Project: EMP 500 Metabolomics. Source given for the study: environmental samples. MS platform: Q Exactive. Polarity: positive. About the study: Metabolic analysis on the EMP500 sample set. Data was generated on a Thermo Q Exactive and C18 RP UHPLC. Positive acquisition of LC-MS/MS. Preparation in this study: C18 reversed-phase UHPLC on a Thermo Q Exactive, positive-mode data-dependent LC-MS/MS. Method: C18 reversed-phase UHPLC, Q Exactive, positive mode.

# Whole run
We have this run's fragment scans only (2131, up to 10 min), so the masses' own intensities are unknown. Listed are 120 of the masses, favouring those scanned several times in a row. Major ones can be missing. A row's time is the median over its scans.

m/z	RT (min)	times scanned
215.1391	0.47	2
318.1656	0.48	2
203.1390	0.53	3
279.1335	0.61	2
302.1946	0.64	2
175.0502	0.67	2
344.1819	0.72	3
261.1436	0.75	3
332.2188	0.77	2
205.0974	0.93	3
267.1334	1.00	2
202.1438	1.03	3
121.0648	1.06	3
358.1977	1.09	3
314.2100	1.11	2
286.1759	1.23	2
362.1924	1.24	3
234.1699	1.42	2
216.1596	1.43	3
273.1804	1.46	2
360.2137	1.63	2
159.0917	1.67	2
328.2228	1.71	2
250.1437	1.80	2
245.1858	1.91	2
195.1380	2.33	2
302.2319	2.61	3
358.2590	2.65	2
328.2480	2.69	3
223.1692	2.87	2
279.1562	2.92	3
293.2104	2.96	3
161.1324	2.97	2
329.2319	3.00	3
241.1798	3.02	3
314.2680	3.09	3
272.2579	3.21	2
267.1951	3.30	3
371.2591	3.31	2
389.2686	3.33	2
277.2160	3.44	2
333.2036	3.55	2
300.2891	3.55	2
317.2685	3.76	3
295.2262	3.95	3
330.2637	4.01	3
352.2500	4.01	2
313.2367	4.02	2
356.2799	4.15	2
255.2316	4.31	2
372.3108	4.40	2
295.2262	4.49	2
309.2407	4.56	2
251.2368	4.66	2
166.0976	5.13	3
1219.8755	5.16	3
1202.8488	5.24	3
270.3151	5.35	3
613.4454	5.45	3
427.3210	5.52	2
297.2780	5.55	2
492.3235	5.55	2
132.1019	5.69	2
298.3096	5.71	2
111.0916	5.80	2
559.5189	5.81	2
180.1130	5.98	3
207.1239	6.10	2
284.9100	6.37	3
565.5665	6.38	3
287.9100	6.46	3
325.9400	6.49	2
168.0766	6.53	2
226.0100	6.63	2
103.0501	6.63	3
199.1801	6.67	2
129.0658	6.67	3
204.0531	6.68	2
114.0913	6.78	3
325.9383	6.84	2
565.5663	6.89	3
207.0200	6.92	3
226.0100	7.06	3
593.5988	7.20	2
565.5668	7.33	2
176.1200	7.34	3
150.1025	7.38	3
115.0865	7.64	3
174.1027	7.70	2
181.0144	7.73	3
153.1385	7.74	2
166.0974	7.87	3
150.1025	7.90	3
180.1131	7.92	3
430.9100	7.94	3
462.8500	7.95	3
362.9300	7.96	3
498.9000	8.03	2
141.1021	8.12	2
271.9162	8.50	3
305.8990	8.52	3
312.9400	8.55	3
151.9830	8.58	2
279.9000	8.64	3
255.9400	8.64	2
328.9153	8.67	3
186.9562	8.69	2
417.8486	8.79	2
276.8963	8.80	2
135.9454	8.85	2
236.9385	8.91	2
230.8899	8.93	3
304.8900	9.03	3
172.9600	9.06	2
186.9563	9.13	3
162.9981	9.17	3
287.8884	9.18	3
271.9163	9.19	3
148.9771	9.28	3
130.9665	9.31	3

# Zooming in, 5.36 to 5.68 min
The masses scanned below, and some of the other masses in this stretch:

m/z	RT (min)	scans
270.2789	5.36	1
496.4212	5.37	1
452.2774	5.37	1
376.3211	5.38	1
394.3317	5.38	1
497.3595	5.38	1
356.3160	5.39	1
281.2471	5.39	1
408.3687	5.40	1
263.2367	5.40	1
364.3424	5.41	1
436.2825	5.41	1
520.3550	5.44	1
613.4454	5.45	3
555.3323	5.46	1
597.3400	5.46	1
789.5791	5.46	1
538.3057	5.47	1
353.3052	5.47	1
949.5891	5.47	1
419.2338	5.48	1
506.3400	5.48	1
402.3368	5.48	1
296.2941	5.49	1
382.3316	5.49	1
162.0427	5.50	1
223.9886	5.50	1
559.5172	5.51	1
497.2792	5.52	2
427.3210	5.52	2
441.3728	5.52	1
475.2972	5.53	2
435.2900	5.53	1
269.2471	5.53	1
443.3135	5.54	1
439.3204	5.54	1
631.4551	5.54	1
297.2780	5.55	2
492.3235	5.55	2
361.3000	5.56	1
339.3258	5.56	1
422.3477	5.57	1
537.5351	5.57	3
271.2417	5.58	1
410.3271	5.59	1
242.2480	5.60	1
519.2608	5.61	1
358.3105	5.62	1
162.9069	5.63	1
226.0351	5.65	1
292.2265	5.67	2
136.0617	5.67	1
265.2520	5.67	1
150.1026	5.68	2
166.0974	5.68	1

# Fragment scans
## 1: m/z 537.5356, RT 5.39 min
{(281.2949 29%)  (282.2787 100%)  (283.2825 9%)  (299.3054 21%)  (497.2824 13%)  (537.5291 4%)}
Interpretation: [M+H]+ of C34H68N2O2; a weak lead is N-[2-(hexadecanoylamino)ethyl]hexadecanamide, CCCCCCCCCCCCCCCC(=O)NCCNC(=O)CCCCCCCCCCCCCCC or something close to it. Likely class: Fatty Acyls.
Assigned peaks: 281.2949 = C18H37N2+; 282.2787 = C18H36NO+; 299.3054 = C18H39N2O+

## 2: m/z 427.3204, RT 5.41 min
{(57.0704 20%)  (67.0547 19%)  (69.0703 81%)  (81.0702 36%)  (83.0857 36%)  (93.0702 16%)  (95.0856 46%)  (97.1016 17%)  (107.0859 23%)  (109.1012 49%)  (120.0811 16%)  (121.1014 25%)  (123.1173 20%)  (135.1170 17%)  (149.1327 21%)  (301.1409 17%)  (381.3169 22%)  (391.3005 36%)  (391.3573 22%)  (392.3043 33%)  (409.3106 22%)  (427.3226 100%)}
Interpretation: Formula only (level 4): C28H42O3, [M+H]+.
Assigned peaks: 57.0704 = C4H9+; 67.0547 = C5H7+; 69.0703 = C5H9+; 81.0702 = C6H9+; 83.0857 = C6H11+; 93.0702 = C7H9+; 95.0856 = C7H11+; 97.1016 = C7H13+; 107.0859 = C8H11+; 109.1012 = C8H13+; 121.1014 = C9H13+; 123.1173 = C9H15+; 135.1170 = C10H15+; 149.1327 = C11H17+; 381.3169 = C27H41O+ (loss of CH2O2); 391.3005 = C28H39O+ (loss of 2 H2O); 409.3106 = C28H41O2+ (loss of H2O); 427.3226 = C28H43O3+ (precursor)

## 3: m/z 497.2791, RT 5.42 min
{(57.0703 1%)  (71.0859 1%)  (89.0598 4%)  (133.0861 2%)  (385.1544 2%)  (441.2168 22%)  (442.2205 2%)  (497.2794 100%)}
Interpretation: Tentatively bis(2,4-ditert-butylphenyl) hydrogen phosphate, CC(C)(C)c1ccc(OP(=O)(O)Oc2ccc(C(C)(C)C)cc2C(C)(C)C)c(C(C)(C)C)c1 (C28H43O4P, [M+Na]+). Likely class: Organic phosphoric acids and derivatives. This ion alone may not settle the call.
Assigned peaks: 57.0703 = C4H9+; 71.0859 = C5H11+; 385.1544 = C20H27NaO4P+; 441.2168 = C24H35NaO4P+ (loss of C4H8); 497.2794 = C28H43NaO4P+ (precursor)

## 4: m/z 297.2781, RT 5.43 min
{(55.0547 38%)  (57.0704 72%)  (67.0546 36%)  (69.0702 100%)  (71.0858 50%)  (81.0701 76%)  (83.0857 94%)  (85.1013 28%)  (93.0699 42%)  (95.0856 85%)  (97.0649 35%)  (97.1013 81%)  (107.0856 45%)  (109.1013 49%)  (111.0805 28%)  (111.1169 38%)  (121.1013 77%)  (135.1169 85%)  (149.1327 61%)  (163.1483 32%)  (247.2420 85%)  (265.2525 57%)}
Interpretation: Tentatively the lipid FA 18:1 methyl ester (C19H36O2, [M+H]+).
Assigned peaks: 55.0547 = C4H7+; 57.0704 = C4H9+; 67.0546 = C5H7+; 69.0702 = C5H9+; 71.0858 = C5H11+; 81.0701 = C6H9+; 83.0857 = C6H11+; 85.1013 = C6H13+; 93.0699 = C7H9+; 95.0856 = C7H11+; 97.0649 = C6H9O+; 97.1013 = C7H13+; 107.0856 = C8H11+; 109.1013 = C8H13+; 111.0805 = C7H11O+; 111.1169 = C8H15+; 121.1013 = C9H13+; 135.1169 = C10H15+; 149.1327 = C11H17+; 163.1483 = C12H19+; 247.2420 = C18H31+; 265.2525 = C18H33O+ (loss of CH4O)

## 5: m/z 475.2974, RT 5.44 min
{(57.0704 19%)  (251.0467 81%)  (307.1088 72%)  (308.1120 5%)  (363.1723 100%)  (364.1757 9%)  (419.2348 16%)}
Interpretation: Comes out with scan 3, and together they fit one molecule, C28H43O4P, as [M+Na]+ there and [M+H]+ here. The ion is then C28H44O4P+.
Assigned peaks: 57.0704 = C4H9+; 251.0467 = C12H12O4P+; 307.1088 = C16H20O4P+; 363.1723 = C20H28O4P+; 419.2348 = C24H36O4P+ (loss of C4H8)

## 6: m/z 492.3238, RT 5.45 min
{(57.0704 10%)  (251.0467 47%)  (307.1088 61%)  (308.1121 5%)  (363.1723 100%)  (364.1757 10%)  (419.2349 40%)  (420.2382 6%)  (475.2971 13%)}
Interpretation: Appears at about the same time as scan 3, and together they fit one molecule, C28H43O4P, as [M+Na]+ there and [M+NH4]+ here. Tentatively bis(2,4-ditert-butylphenyl) hydrogen phosphate, CC(C)(C)c1ccc(OP(=O)(O)Oc2ccc(C(C)(C)C)cc2C(C)(C)C)c(C(C)(C)C)c1 (C28H43O4P, [M+NH4]+). Likely class: Organic phosphoric acids and derivatives.
Assigned peaks: 57.0704 = C4H9+; 251.0467 = C12H12O4P+; 307.1088 = C16H20O4P+; 363.1723 = C20H28O4P+; 419.2349 = C24H36O4P+ (loss of C4H11N); 475.2971 = C28H44O4P+ (loss of NH3)
Ranked candidates for C28H43O4P [M+NH4]+: bis(2,4-ditert-butylphenyl) hydrogen phosphate, CC(C)(C)c1ccc(OP(=O)(O)Oc2ccc(C(C)(C)C)cc2C(C)(C)C)c(C(C)(C)C)c1 (0.64); bis(2,6-ditert-butylphenyl) hydrogen phosphate, CC(C)(C)c1cccc(C(C)(C)C)c1OP(=O)(O)Oc1c(C(C)(C)C)cccc1C(C)(C)C (0.04); bis(3,5-ditert-butylphenyl) hydrogen phosphate, CC(C)(C)c1cc(OP(=O)(O)Oc2cc(C(C)(C)C)cc(C(C)(C)C)c2)cc(C(C)(C)C)c1 (0.03); other (0.29)

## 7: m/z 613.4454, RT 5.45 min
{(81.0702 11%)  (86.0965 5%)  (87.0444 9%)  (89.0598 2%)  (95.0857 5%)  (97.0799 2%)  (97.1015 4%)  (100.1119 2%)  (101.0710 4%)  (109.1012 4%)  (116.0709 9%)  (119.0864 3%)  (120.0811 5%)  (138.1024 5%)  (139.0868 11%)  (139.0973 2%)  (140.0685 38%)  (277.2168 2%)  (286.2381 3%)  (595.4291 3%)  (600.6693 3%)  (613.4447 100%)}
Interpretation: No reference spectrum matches. No confident formula. Small ions: 139.0973 C6H11N4+, 139.0868 C7H11N2O+, 138.1024 C7H12N3+, 120.0811 C8H10N+, 119.0864 C9H11+, 116.0709 C5H10NO2+, 109.1012 C8H13+, 101.0710 C4H9N2O+, 100.1119 C6H14N+, 97.1015 C7H13+, 95.0857 C7H11+, 89.0598 C4H9O2+, 87.0444 C4H7O2+, 86.0965 C5H12N+, 81.0702 C6H9+.

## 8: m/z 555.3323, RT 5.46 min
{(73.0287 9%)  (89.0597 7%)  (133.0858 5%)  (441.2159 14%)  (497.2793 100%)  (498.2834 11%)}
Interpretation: Tentative composition C31H48NaO7+. This scan alone may not settle the call. Much of the strong signal is not assigned to this ion.

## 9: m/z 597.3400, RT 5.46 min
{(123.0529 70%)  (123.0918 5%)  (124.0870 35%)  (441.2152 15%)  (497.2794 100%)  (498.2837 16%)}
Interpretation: Tentative composition C28H54O11P+. This ion alone may not settle the call.

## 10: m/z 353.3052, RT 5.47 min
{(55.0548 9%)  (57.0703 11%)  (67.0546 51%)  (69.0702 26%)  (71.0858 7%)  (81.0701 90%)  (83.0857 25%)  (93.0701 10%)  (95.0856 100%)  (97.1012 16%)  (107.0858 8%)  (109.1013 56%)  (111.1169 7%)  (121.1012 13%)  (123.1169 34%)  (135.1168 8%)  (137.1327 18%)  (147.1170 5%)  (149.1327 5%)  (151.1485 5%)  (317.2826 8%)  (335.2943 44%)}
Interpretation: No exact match. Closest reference: 8-hydroxy-8-(3-octyloxiran-2-yl)octanoic acid, CCCCCCCCC1OC1C(O)CCCCCCC(=O)O ([M+H-H2O]+ 297.2424), shifted by +56.0626 (+C4H8). That gives C22H41O3+. Probably C4H8 more (longer chain); the site is not known. The scaffold is a hypothesis.
Assigned peaks: 55.0548 = C4H7+; 57.0703 = C4H9+; 67.0546 = C5H7+; 69.0702 = C5H9+; 71.0858 = C5H11+; 81.0701 = C6H9+; 83.0857 = C6H11+; 93.0701 = C7H9+; 95.0856 = C7H11+; 97.1012 = C7H13+; 107.0858 = C8H11+; 109.1013 = C8H13+; 111.1169 = C8H15+; 121.1012 = C9H13+; 123.1169 = C9H15+; 135.1168 = C10H15+; 137.1327 = C10H17+; 147.1170 = C11H15+; 149.1327 = C11H17+; 151.1485 = C11H19+; 317.2826 = C22H37O+ (loss of 2 H2O); 335.2943 = C22H39O2+ (loss of H2O)

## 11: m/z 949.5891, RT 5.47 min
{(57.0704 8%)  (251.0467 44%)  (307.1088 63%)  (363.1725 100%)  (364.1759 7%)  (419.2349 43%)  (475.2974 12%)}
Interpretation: Tentative composition C56H87O8P2+.
Assigned peaks: 57.0704 = C4H9+; 251.0467 = C12H12O4P+; 363.1725 = C20H28O4P+; 419.2349 = C24H36O4P+

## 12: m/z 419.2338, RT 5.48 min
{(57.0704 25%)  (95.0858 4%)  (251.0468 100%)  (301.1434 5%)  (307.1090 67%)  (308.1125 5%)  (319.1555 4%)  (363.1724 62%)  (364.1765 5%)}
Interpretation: [M+H]+ of C24H35O4P; a weak lead is CC(C)(C)c1ccc(OP(=O)(O)Oc2ccccc2C(C)(C)C)c(C(C)(C)C)c1 or something close to it. Likely class: Organic phosphoric acids and derivatives.
Assigned peaks: 57.0704 = C4H9+; 95.0858 = C7H11+; 251.0468 = C12H12O4P+; 307.1090 = C16H20O4P+; 363.1724 = C20H28O4P+ (loss of C4H8)
Ranked candidates for C24H35O4P [M+H]+: CC(C)(C)c1ccc(OP(=O)(O)Oc2ccccc2C(C)(C)C)c(C(C)(C)C)c1 (0.22); CC(C)(C)c1ccc(OP(=O)(O)Oc2ccc(C(C)(C)C)cc2C(C)(C)C)cc1 (in silico) (0.05); other (0.73)

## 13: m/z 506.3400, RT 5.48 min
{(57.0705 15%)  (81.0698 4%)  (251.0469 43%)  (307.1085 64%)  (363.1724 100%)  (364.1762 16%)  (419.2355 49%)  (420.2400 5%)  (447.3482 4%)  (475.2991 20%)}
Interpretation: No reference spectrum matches. Ranked ion formulas (unconfirmed): C29H49NO4P+ 0.21. Precursor loses CH5N to 475.2991. Small ions: 57.0705 C4H9+.

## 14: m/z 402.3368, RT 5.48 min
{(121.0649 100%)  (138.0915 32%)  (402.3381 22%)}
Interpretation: C26H44NO2+; most likely C26H43NO2 as [M+H]+. No structure assigned. Likely class: Phenols.
Assigned peaks: 121.0649 = C8H9O+; 138.0915 = C8H12NO+; 402.3381 = C26H44NO2+ (precursor)

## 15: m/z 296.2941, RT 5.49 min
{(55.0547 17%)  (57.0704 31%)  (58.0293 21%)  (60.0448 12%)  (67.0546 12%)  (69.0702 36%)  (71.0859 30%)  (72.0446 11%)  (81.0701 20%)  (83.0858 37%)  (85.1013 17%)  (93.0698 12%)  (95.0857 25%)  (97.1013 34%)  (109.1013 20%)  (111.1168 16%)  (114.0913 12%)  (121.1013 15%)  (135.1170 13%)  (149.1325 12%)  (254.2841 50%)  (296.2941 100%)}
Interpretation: Ion formula C19H38NO+; adduct and structure open.
Assigned peaks: 55.0547 = C4H7+; 57.0704 = C4H9+; 58.0293 = C2H4NO+; 60.0448 = C2H6NO+; 67.0546 = C5H7+; 69.0702 = C5H9+; 71.0859 = C5H11+; 72.0446 = C3H6NO+; 81.0701 = C6H9+; 83.0858 = C6H11+; 85.1013 = C6H13+; 93.0698 = C7H9+; 95.0857 = C7H11+; 97.1013 = C7H13+; 109.1013 = C8H13+; 111.1168 = C8H15+; 114.0913 = C6H12NO+; 121.1013 = C9H13+; 135.1170 = C10H15+; 149.1325 = C11H17+; 254.2841 = C17H36N+ (loss of C2H2O); 296.2941 = C19H38NO+ (precursor)

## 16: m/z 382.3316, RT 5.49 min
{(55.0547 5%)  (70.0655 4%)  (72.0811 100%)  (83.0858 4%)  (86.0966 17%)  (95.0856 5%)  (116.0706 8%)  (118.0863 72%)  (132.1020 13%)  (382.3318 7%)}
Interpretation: Tentatively the lipid FA 17:1 amide of leucine (C23H43NO3, [M+H]+).
Assigned peaks: 55.0547 = C4H7+; 70.0655 = C4H8N+; 72.0811 = C4H10N+; 83.0858 = C6H11+; 86.0966 = C5H12N+; 95.0856 = C7H11+; 116.0706 = C5H10NO2+; 118.0863 = C5H12NO2+; 132.1020 = C6H14NO2+; 382.3318 = C23H44NO3+ (precursor)

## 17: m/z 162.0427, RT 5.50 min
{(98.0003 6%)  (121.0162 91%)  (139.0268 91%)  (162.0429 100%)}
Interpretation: Likely calcium adduct ion: CaC2H10N4O2+.

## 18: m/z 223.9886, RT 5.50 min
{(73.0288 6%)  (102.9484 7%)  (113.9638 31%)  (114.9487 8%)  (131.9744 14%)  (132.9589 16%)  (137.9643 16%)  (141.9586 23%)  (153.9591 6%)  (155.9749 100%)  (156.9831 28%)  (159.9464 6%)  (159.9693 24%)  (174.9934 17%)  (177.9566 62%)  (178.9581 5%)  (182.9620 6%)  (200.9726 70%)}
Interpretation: Reads as inorganic or metal-containing ion.

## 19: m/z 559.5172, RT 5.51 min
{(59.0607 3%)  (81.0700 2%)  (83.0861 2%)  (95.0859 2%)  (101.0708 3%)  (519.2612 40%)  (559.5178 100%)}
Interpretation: Tentative composition C34H68N2NaO2+. This ion alone may not settle the call.

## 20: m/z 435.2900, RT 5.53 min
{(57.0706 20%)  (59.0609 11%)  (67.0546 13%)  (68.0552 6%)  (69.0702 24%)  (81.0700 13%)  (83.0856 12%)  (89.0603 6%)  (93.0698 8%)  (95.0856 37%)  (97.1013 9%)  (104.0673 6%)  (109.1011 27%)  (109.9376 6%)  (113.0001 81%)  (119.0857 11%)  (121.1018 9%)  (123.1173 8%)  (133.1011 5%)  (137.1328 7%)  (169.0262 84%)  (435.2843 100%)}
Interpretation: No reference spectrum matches. No confident formula. Small ions: 137.1328 C10H17+, 133.1011 C10H13+, 123.1173 C9H15+, 121.1018 C9H13+, 119.0857 C9H11+, 109.1011 C8H13+, 97.1013 C7H13+, 95.0856 C7H11+, 93.0698 C7H9+, 89.0603 C4H9O2+, 83.0856 C6H11+, 81.0700 C6H9+, 69.0702 C5H9+, 67.0546 C5H7+, 59.0609 C2H7N2+, 57.0706 C4H9+.

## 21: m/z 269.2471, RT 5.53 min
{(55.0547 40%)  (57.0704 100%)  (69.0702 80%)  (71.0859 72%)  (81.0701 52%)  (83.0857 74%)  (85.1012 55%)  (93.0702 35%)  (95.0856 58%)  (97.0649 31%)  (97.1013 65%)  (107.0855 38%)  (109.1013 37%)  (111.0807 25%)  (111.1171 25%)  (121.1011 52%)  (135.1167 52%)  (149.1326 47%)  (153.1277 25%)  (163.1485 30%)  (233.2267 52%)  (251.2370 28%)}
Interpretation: Ion formula C17H33O2+; adduct and structure open. Likely class: Fatty Acyls.
Assigned peaks: 55.0547 = C4H7+; 57.0704 = C4H9+; 69.0702 = C5H9+; 71.0859 = C5H11+; 81.0701 = C6H9+; 83.0857 = C6H11+; 85.1012 = C6H13+; 93.0702 = C7H9+; 95.0856 = C7H11+; 97.0649 = C6H9O+; 97.1013 = C7H13+; 107.0855 = C8H11+; 109.1013 = C8H13+; 111.0807 = C7H11O+; 111.1171 = C8H15+; 121.1011 = C9H13+; 135.1167 = C10H15+; 153.1277 = C10H17O+; 233.2267 = C17H29+ (loss of 2 H2O); 251.2370 = C17H31O+ (loss of H2O)
Ranked candidates for C17H34O3 [M+H-H2O]+: methyl 7-hydroxyhexadecanoate, CCCCCCCCCC(O)CCCCCC(=O)OC (0.07); methyl 10-hydroxyhexadecanoate, CCCCCCC(O)CCCCCCCCC(=O)OC (0.07); methyl 8-hydroxyhexadecanoate, CCCCCCCCC(O)CCCCCCC(=O)OC (0.06); methyl 6-hydroxyhexadecanoate, CCCCCCCCCCC(O)CCCCC(=O)OC (0.05); methyl 9-hydroxyhexadecanoate, CCCCCCCC(O)CCCCCCCC(=O)OC (0.03); other (0.72)

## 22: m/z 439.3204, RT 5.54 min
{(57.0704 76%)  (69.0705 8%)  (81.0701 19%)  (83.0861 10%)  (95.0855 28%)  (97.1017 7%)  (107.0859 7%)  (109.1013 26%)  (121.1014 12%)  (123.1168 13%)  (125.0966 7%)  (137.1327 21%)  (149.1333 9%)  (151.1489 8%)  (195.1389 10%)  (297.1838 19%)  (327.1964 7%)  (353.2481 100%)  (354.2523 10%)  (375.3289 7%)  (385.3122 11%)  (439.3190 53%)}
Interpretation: Tentative composition C29H43O3+.
Assigned peaks: 57.0704 = C4H9+; 69.0705 = C5H9+; 81.0701 = C6H9+; 83.0861 = C6H11+; 95.0855 = C7H11+; 97.1017 = C7H13+; 107.0859 = C8H11+; 109.1013 = C8H13+; 121.1014 = C9H13+; 123.1168 = C9H15+; 125.0966 = C8H13O+; 137.1327 = C10H17+; 149.1333 = C11H17+; 151.1489 = C11H19+; 195.1389 = C12H19O2+; 297.1838 = C20H25O2+; 327.1964 = C21H27O3+; 353.2481 = C24H33O2+ (loss of C5H10O); 385.3122 = C26H41O2+ (loss of C3H2O); 439.3190 = C29H43O3+ (precursor)

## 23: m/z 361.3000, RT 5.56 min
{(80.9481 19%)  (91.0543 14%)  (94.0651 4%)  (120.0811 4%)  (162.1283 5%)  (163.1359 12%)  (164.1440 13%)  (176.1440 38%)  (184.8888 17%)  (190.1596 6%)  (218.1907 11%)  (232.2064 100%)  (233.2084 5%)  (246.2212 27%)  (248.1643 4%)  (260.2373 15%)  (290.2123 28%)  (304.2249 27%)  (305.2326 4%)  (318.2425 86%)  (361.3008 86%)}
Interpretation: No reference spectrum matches. No confident formula. Small ions: 91.0543 C7H7+.

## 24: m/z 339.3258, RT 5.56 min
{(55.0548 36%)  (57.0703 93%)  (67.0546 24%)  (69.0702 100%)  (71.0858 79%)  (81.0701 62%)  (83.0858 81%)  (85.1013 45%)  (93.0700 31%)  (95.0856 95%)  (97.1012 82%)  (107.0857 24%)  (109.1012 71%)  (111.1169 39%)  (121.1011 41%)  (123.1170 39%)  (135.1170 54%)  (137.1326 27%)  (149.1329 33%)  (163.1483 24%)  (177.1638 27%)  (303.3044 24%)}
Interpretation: C22H43O2+; most likely C22H44O3 as [M+H-H2O]+. No structure assigned. Likely class: Fatty Acyls.
Assigned peaks: 55.0548 = C4H7+; 57.0703 = C4H9+; 67.0546 = C5H7+; 69.0702 = C5H9+; 71.0858 = C5H11+; 81.0701 = C6H9+; 83.0858 = C6H11+; 85.1013 = C6H13+; 93.0700 = C7H9+; 95.0856 = C7H11+; 97.1012 = C7H13+; 107.0857 = C8H11+; 109.1012 = C8H13+; 111.1169 = C8H15+; 121.1011 = C9H13+; 123.1170 = C9H15+; 135.1170 = C10H15+; 137.1326 = C10H17+; 149.1329 = C11H17+; 163.1483 = C12H19+; 177.1638 = C13H21+; 303.3044 = C22H39+ (loss of 2 H2O)

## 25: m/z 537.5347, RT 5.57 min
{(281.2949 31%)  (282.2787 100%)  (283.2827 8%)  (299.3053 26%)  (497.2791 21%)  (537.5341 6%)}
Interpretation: [M+H]+ of C34H68N2O2; a weak lead is N-[2-(hexadecanoylamino)ethyl]hexadecanamide, CCCCCCCCCCCCCCCC(=O)NCCNC(=O)CCCCCCCCCCCCCCC or something close to it. Likely class: Fatty Acyls.
Assigned peaks: 281.2949 = C18H37N2+; 282.2787 = C18H36NO+; 299.3053 = C18H39N2O+; 537.5341 = C34H69N2O2+ (precursor)

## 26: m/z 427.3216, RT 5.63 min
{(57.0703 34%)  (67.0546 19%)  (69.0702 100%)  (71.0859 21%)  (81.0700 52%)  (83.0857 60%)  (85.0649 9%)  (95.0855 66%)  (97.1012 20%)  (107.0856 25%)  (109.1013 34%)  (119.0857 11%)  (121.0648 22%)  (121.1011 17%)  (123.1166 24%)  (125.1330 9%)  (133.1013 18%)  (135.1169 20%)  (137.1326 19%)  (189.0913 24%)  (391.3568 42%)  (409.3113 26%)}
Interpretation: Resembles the [M+H]+ spectrum of Ergosterol peroxide (CC(C)C(C)C=CC(C)C1CCC2C1(C)CCC1C23C=CC2(CC(O)CCC12C)OO3, m/z 429.3363); the precursor differs by -H2. Ion C28H43O3+, neutral C28H42O3. The scaffold is a hypothesis.
Assigned peaks: 57.0703 = C4H9+; 67.0546 = C5H7+; 69.0702 = C5H9+; 81.0700 = C6H9+; 83.0857 = C6H11+; 95.0855 = C7H11+; 97.1012 = C7H13+; 107.0856 = C8H11+; 109.1013 = C8H13+; 119.0857 = C9H11+; 121.0648 = C8H9O+; 121.1011 = C9H13+; 123.1166 = C9H15+; 133.1013 = C10H13+; 135.1169 = C10H15+; 137.1326 = C10H17+; 189.0913 = C12H13O2+; 409.3113 = C28H41O2+ (loss of H2O)

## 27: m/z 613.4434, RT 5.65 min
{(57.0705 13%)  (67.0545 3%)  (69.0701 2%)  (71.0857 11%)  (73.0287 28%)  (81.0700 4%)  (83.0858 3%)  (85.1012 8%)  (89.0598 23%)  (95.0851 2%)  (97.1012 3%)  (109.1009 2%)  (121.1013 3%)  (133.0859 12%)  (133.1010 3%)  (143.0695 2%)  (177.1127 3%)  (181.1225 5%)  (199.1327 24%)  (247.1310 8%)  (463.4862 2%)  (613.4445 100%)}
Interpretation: C36H62NaO6+; most likely C36H62O6 as [M+Na]+. No structure assigned. This scan alone may not settle the call.
Assigned peaks: 57.0705 = C4H9+; 67.0545 = C5H7+; 69.0701 = C5H9+; 71.0857 = C5H11+; 73.0287 = C3H5O2+; 81.0700 = C6H9+; 83.0858 = C6H11+; 85.1012 = C6H13+; 95.0851 = C7H11+; 97.1012 = C7H13+; 109.1009 = C8H13+; 121.1013 = C9H13+; 133.1010 = C10H13+; 143.0695 = C7H11O3+; 181.1225 = C11H17O2+; 199.1327 = C11H19O3+; 247.1310 = C13H20NaO3+; 613.4445 = C36H62NaO6+ (precursor)

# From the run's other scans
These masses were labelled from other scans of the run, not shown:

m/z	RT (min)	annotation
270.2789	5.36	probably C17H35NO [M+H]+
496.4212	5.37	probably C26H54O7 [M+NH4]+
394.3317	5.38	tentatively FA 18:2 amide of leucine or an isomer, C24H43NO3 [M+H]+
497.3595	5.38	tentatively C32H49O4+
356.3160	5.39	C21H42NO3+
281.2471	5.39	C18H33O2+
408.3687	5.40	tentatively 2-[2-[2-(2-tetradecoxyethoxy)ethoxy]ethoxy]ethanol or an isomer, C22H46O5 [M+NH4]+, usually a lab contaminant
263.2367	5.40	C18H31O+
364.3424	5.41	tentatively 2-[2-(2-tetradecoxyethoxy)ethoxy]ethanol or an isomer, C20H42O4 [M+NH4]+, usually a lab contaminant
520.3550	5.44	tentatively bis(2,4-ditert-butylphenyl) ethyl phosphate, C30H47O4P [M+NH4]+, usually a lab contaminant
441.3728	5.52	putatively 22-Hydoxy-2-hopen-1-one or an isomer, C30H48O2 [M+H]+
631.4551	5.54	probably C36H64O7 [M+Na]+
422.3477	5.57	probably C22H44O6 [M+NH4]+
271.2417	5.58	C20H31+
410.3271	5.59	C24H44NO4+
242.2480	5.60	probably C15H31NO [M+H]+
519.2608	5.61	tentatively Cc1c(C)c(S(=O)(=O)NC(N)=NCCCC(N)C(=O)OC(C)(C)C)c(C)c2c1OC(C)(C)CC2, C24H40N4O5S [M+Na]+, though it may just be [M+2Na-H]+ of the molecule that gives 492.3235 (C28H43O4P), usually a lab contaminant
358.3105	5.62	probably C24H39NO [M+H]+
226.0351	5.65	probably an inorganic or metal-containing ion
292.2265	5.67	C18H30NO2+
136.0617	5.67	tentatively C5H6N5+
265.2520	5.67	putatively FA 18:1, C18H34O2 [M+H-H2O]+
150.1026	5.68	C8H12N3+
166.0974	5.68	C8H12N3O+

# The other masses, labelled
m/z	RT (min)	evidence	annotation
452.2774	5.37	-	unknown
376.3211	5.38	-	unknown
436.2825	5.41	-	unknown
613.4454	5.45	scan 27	probably C36H62O6 [M+Na]+
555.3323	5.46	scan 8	tentatively C31H48NaO7+ (the spectrum may be mixed)
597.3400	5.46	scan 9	tentatively C28H54O11P+
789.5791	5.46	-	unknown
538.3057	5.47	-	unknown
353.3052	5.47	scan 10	C22H41O3+
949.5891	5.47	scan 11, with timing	probably [2M+H]+ of the molecule that gives 492.3235 (C28H43O4P), usually a lab contaminant
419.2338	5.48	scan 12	tentatively CC(C)(C)c1ccc(OP(=O)(O)Oc2ccccc2C(C)(C)C)c(C(C)(C)C)c1 or an isomer, C24H35O4P [M+H]+, usually a lab contaminant
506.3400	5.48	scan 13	unknown
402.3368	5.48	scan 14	probably C26H43NO2 [M+H]+
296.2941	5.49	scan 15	C19H38NO+
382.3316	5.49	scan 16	tentatively FA 17:1 amide of leucine, C23H43NO3 [M+H]+
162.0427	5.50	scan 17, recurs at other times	probably a calcium adduct ion (perhaps background, or a peak's tail)
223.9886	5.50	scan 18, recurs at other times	probably an inorganic or metal-containing ion (perhaps background, or a peak's tail)
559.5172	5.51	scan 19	tentatively C34H68N2NaO2+
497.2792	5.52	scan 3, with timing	probably [M+Na]+ of the molecule that gives 492.3235 (C28H43O4P), usually a lab contaminant
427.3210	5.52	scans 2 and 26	probably C28H42O3 [M+H]+
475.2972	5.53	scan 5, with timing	probably [M+H]+ of the molecule that gives 492.3235 (C28H43O4P), usually a lab contaminant
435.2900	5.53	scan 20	unknown
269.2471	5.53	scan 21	C17H33O2+
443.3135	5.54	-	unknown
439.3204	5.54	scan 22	tentatively C29H43O3+
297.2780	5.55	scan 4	tentatively FA 18:1 methyl ester, C19H36O2 [M+H]+
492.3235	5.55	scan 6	tentatively bis(2,4-ditert-butylphenyl) hydrogen phosphate, C28H43O4P [M+NH4]+, usually a lab contaminant
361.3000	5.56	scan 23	unknown
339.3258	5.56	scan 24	probably C22H44O3 [M+H-H2O]+
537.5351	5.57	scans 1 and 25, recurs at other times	tentatively N-[2-(hexadecanoylamino)ethyl]hexadecanamide or an isomer, C34H68N2O2 [M+H]+, usually a lab contaminant (perhaps background, or a peak's tail)
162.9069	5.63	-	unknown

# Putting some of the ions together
- At 5.55 min, 4 masses probably come from one molecule, tentatively bis(2,4-ditert-butylphenyl) hydrogen phosphate (C28H43O4P), usually a lab contaminant: 492.3235 [M+NH4]+, 475.2972 [M+H]+, 497.2792 [M+Na]+ and 949.5891 [2M+H]+.